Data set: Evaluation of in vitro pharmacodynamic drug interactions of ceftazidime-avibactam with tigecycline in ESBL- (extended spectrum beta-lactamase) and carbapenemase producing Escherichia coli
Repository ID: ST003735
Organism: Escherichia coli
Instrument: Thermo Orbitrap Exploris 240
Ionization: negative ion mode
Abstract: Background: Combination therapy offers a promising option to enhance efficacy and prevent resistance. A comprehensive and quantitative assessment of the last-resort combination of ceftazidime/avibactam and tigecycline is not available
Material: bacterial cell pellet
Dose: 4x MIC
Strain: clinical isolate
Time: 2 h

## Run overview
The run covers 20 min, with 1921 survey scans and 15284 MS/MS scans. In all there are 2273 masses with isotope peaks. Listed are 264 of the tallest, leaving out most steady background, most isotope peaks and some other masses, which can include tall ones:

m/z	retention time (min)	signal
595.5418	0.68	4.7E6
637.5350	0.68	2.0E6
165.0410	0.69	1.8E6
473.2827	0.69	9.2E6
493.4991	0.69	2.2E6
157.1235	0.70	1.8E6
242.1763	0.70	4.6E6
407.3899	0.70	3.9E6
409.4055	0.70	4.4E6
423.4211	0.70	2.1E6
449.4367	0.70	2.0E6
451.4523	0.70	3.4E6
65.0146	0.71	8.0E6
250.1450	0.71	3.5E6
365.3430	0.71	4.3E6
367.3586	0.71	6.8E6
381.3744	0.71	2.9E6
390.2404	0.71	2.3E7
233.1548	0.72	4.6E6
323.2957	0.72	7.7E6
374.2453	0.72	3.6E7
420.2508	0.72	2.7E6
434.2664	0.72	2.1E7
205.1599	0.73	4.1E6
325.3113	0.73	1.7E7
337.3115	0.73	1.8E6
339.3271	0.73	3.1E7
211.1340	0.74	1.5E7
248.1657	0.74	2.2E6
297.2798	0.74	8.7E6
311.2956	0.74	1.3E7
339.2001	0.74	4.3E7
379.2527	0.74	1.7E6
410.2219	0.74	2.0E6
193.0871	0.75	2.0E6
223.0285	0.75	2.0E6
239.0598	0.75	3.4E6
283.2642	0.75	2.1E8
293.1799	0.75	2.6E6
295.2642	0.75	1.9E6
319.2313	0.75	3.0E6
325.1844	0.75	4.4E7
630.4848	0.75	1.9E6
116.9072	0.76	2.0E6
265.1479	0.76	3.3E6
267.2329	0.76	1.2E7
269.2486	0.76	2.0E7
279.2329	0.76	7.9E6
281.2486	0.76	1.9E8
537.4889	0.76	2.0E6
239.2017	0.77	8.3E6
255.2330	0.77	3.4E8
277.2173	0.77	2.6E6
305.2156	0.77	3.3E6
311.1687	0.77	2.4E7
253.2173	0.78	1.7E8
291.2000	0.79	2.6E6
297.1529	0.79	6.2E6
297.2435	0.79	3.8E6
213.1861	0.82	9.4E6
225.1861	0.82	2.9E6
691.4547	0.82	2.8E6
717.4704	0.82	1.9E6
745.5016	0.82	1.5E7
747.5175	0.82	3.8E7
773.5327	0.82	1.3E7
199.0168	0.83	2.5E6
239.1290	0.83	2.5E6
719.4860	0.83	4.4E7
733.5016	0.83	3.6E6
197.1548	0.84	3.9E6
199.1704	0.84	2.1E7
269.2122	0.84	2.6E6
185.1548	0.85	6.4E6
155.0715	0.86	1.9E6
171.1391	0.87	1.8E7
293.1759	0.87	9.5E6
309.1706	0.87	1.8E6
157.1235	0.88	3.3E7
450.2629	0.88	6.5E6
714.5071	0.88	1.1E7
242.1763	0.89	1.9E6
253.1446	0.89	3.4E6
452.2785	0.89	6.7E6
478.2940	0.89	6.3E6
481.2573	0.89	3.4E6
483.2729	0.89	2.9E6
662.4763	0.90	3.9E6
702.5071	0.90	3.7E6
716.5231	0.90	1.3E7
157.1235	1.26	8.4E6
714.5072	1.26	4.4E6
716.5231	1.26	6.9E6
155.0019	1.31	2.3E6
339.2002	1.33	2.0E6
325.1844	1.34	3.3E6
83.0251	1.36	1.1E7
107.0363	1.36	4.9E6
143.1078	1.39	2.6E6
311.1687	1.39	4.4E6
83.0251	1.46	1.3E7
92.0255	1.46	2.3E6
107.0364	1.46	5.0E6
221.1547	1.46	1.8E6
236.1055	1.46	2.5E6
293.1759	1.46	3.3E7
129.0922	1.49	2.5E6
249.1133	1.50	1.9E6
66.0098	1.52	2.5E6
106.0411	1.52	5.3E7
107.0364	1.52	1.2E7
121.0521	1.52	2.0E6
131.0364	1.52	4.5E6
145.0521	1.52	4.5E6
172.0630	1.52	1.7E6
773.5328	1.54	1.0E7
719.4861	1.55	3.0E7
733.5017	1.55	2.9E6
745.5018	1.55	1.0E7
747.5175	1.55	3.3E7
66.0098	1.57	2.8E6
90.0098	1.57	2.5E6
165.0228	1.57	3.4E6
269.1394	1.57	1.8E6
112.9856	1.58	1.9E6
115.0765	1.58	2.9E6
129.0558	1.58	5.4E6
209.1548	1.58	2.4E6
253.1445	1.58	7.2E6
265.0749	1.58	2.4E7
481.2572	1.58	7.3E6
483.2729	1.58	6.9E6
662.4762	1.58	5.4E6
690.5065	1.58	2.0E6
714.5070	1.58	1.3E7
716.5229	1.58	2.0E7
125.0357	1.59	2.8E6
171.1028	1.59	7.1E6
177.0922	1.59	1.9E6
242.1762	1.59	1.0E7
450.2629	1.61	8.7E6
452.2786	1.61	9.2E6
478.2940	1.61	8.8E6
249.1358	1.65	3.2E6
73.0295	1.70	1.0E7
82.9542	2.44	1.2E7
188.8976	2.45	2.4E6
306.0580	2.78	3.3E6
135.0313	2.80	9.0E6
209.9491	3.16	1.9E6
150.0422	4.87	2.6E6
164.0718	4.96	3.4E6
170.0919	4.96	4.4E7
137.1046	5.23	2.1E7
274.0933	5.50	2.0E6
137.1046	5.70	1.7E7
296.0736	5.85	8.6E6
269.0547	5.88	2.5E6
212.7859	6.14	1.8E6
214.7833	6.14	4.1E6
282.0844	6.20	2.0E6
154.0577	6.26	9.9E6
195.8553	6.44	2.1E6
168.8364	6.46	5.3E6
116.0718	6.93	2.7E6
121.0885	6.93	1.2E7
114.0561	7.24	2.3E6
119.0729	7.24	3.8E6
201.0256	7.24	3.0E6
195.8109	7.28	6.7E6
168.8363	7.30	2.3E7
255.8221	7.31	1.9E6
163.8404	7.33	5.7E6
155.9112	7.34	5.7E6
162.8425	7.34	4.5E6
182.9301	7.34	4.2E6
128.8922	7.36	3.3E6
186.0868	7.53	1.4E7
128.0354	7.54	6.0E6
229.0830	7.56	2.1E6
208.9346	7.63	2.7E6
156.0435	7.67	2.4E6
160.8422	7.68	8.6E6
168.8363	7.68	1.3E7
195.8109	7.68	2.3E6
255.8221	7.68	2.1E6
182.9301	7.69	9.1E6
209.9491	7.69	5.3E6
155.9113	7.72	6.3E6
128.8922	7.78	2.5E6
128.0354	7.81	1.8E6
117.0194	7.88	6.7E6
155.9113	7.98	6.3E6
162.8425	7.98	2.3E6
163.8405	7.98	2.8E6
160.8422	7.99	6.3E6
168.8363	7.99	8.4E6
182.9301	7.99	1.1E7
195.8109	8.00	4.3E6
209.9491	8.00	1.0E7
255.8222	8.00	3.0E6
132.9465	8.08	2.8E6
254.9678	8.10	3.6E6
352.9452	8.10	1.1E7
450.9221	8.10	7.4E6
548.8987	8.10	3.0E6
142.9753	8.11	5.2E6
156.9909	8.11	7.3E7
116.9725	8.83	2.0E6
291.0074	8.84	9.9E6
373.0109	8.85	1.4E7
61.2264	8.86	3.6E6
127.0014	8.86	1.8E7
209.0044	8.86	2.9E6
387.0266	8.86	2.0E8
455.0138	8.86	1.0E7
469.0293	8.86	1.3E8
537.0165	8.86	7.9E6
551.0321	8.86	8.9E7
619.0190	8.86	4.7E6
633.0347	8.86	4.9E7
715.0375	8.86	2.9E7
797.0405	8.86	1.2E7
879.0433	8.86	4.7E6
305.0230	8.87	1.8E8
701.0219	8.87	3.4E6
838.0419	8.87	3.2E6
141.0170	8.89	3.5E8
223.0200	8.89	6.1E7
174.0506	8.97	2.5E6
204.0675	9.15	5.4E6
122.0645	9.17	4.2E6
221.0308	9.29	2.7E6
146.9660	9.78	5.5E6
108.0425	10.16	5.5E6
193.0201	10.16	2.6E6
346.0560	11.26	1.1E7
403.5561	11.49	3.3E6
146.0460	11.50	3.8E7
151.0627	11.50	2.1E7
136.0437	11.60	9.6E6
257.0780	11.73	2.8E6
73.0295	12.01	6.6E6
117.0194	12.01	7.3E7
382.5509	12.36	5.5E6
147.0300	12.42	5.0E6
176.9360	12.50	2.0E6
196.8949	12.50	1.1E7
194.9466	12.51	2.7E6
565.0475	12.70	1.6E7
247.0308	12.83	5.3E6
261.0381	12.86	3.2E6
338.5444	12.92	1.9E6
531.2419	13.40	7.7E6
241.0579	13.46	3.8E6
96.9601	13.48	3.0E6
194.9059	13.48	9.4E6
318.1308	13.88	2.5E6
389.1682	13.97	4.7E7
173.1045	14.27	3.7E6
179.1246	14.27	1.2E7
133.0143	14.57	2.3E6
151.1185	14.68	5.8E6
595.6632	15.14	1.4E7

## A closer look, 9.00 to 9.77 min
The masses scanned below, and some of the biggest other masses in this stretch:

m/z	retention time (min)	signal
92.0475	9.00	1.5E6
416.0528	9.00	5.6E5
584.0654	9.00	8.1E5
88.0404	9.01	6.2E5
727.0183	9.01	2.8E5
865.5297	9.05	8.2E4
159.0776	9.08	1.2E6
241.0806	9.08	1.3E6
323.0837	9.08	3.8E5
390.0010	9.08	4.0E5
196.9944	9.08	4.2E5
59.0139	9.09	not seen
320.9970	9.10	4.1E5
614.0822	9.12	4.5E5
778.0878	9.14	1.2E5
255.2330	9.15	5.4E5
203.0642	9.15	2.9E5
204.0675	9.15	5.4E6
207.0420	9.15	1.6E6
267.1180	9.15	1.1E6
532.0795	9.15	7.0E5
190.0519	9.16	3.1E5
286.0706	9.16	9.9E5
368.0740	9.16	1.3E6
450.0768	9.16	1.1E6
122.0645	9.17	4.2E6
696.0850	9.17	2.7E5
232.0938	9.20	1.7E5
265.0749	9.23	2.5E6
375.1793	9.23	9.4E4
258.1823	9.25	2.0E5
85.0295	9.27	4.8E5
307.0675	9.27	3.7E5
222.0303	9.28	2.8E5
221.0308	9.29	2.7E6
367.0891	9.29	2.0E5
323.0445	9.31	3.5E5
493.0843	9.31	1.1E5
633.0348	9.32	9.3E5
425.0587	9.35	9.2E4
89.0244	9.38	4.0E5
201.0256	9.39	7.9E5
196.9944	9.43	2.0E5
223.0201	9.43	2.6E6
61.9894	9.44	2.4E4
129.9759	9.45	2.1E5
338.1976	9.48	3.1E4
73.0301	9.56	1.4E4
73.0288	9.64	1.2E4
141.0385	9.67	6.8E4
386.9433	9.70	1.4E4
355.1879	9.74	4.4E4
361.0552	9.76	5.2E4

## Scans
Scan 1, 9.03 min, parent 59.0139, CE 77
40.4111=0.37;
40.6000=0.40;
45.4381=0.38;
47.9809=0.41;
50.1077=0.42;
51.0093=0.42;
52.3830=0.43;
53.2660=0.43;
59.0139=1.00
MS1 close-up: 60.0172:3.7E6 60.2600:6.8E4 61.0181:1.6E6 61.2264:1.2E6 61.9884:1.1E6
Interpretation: Composition C2H3O2-; not identified further. A better scan would help confirm this. Much of the strong signal is not assigned to this ion.

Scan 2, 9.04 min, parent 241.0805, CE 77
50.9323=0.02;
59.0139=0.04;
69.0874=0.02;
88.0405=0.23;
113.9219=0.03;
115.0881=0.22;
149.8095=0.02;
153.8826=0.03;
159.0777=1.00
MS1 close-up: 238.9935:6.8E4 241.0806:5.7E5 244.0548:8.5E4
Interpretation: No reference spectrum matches. No confident formula.

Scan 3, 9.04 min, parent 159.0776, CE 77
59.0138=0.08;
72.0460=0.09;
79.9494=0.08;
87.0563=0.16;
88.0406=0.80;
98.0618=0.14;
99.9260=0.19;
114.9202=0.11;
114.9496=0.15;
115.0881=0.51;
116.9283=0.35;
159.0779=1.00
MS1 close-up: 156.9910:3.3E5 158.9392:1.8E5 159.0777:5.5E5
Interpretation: [M-H]- of C6H12N2O3; probably alanyl-L-alanine, CC(N)C(=O)NC(C)C(=O)O or a near isomer. Estimated probability 0.84. Class: Carboxylic acids and derivatives.
Peaks: 159.0779 = C6H11N2O3- precursor; 115.0881 = C5H11N2O- loss of CO2; 98.0618 = C5H8NO- loss of CH3NO2; 88.0406 = C3H6NO2- loss of C3H5NO; 87.0563 = C3H7N2O- loss of C3H4O2; 72.0460 = C3H6NO- loss of C3H5NO2; 59.0138 = C2H3O2-

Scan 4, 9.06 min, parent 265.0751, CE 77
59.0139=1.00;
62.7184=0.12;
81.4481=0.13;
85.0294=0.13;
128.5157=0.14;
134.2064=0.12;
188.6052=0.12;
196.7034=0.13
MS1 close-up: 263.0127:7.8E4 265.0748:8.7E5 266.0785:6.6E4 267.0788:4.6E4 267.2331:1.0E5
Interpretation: Best ion formula, uncertain: C10H17O6S-. A better scan would help confirm this. Estimated probability 0.89.
Peaks: 85.0294 = C4H5O2-; 59.0139 = C2H3O2-

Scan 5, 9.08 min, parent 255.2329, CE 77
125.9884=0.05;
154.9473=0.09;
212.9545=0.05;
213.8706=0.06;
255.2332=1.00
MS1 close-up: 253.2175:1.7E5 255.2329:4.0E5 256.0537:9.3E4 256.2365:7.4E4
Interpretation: Composition C16H31O2-; not identified further.

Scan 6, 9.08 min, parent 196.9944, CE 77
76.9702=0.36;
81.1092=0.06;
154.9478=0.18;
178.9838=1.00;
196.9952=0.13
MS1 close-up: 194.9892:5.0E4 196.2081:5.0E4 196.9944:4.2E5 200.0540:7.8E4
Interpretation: Reads as inorganic or metal-containing ion. A better scan would help confirm this. Estimated probability 0.78.

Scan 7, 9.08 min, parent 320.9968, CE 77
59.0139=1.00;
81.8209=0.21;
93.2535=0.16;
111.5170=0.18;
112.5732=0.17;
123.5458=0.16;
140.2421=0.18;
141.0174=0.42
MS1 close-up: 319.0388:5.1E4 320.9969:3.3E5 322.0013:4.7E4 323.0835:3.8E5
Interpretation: Probably not a sample metabolite as such: salt cluster ion, C8H12O8Na2K-. Estimated probability 0.97.

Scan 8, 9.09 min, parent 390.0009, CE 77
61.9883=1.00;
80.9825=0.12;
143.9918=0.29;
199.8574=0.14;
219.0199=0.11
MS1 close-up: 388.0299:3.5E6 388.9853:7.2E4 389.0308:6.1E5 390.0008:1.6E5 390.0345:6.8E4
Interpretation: Probably not a sample metabolite as such: salt cluster ion, C8H12NO11Na4-. A better scan would help confirm this. Estimated probability 0.94.

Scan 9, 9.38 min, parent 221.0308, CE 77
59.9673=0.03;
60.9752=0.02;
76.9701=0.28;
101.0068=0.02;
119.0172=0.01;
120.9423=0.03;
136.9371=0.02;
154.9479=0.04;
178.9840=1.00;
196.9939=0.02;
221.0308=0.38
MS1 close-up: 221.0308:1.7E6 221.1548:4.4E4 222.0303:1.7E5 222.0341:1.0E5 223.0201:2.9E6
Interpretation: Reads as inorganic or metal-containing ion. Estimated probability 0.80.

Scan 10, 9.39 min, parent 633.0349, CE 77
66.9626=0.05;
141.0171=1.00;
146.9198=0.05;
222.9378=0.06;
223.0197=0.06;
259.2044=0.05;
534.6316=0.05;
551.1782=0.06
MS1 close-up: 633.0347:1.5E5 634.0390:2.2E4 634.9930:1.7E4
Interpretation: Probably not a sample metabolite as such: salt cluster ion, C16H24O16Na7-. A better scan would help confirm this. Estimated probability 0.71.

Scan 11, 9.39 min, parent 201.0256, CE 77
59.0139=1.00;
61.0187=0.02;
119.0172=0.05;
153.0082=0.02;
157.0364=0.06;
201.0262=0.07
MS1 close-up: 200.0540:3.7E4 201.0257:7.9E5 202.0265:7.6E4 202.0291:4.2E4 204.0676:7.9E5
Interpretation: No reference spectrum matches. Formula candidates: C5H13O4S2-, score 0.21.

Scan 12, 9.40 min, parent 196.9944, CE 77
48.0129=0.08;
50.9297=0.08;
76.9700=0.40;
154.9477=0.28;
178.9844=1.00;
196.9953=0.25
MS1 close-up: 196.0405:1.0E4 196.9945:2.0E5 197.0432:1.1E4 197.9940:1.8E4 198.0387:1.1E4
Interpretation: Reads as inorganic or metal-containing ion. A better scan would help confirm this. Estimated probability 0.78.

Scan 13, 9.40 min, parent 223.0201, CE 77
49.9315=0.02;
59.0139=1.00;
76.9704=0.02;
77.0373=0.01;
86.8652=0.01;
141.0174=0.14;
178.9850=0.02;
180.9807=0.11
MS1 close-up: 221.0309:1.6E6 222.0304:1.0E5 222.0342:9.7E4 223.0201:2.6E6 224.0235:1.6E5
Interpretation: Probably not a sample metabolite as such: salt cluster ion, C6H9O6Na2-. Estimated probability 0.97.

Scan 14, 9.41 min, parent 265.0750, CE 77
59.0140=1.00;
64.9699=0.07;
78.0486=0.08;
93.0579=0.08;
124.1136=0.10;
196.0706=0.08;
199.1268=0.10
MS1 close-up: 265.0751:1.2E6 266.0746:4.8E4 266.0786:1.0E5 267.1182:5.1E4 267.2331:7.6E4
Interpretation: Best ion formula, uncertain: C10H17O6S-. Estimated probability 0.51.
Peaks: 64.9699 = HO2S-; 59.0140 = C2H3O2-

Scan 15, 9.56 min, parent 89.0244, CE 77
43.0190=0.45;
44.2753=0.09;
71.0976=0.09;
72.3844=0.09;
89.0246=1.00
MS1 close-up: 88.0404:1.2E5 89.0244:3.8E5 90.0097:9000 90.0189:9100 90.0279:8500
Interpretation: Composition C3H5O3-; not identified further. A better scan would help confirm this. Estimated probability 0.98.
Peaks: 89.0246 = C3H5O3- precursor; 43.0190 = C2H3O- loss of CH2O2

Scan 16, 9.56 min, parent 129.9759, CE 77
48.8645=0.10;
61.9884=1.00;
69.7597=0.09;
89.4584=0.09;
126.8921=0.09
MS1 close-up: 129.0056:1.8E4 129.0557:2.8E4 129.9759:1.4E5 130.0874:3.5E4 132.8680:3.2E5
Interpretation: Probably not a sample metabolite as such: salt cluster ion, CHNO5Na-. A better scan would help confirm this. Estimated probability 0.95.

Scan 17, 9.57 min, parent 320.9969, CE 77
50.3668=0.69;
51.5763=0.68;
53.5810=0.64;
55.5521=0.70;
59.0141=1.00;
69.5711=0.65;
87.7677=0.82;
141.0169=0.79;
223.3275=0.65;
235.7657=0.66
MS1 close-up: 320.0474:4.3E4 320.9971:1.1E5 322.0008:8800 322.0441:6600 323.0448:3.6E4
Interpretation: Probably not a sample metabolite as such: salt cluster ion, C8H12O8Na2K-. A better scan would help confirm this. Estimated probability 0.95.

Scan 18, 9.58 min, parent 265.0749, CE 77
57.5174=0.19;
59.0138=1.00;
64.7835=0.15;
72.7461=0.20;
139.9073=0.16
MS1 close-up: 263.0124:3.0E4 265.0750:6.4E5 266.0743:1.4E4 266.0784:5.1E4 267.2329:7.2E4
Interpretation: Best ion formula, uncertain: C10H17O6S-. A better scan would help confirm this. Estimated probability 0.82.
Peaks: 59.0138 = C2H3O2-

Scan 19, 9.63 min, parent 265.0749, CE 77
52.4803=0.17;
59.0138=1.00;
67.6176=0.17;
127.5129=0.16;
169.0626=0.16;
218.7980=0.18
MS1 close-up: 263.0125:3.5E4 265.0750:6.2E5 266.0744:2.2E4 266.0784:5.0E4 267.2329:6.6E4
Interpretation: Best ion formula, uncertain: C10H17O6S-. A better scan would help confirm this. Estimated probability 0.82.
Peaks: 59.0138 = C2H3O2-

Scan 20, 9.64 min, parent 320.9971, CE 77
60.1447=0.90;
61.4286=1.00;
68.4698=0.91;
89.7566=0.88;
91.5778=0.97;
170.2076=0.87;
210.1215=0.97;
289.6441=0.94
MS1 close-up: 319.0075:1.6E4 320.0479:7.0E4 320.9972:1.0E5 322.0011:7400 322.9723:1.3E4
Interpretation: Probably not a sample metabolite as such: salt cluster ion, C8H12O8Na2K-. A better scan would help confirm this. Estimated probability 0.95.

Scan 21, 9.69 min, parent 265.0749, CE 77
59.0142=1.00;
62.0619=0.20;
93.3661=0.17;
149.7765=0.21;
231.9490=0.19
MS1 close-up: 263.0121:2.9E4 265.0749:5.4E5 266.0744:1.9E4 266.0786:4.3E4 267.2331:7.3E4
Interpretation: Best ion formula, uncertain: C10H17O6S-. A better scan would help confirm this. Estimated probability 0.82.
Peaks: 59.0142 = C2H3O2-

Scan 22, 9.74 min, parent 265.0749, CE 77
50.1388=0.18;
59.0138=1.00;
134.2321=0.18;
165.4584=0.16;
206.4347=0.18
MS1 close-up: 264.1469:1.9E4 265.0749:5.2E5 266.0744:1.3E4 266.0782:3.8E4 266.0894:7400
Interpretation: Best ion formula, uncertain: C10H17O6S-. A better scan would help confirm this. Estimated probability 0.87.
Peaks: 59.0138 = C2H3O2-

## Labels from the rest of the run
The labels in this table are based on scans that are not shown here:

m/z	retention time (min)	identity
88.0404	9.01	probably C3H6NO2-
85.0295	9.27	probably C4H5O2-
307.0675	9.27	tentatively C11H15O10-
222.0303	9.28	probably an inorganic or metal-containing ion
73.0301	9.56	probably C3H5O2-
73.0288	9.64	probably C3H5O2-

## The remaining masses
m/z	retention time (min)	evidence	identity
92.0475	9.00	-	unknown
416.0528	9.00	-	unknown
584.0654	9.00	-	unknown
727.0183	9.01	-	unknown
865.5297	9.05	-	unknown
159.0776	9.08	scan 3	likely alanyl-L-alanine or an isomer, C6H12N2O3 [M-H]-
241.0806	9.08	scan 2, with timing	probably [M-H+CH3COONa]- of the molecule that gives 159.0776 (likely alanyl-L-alanine or an isomer)
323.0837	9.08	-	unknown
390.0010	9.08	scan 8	probably a salt cluster ion
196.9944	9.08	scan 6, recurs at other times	probably an inorganic or metal-containing ion (perhaps background, or a peak's tail)
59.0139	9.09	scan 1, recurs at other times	probably C2H3O2- (the spectrum may be mixed) (not in the survey scan, so doubtful) (perhaps background, or a peak's tail)
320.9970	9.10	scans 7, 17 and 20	probably a salt cluster ion
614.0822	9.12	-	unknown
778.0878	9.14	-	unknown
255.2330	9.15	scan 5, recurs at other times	probably C16H31O2- (perhaps background, or a peak's tail)
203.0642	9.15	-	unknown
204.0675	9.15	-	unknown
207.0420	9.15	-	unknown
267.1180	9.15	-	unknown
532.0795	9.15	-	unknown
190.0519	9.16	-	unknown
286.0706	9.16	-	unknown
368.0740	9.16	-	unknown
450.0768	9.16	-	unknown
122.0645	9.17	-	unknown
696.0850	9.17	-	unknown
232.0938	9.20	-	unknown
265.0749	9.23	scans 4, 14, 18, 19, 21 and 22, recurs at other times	tentatively C10H17O6S- (perhaps background, or a peak's tail)
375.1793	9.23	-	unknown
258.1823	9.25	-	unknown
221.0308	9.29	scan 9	probably an inorganic or metal-containing ion
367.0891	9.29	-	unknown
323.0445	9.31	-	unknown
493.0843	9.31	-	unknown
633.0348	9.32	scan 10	probably a salt cluster ion
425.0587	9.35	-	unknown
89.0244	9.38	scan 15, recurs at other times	probably C3H5O3- (perhaps background, or a peak's tail)
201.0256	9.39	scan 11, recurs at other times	unknown (perhaps background, or a peak's tail)
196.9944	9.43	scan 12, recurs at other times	probably an inorganic or metal-containing ion (perhaps background, or a peak's tail)
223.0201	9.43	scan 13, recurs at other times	probably a salt cluster ion (perhaps background, or a peak's tail)
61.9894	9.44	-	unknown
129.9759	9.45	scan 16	probably a salt cluster ion
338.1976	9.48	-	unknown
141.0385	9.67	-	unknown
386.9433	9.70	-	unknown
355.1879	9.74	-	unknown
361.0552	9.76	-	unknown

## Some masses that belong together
- At 9.08 min, 2 masses probably come from one molecule, likely alanyl-L-alanine or an isomer (C6H12N2O3): 159.0776 [M-H]- and 241.0806 [M-H+CH3COONa]-.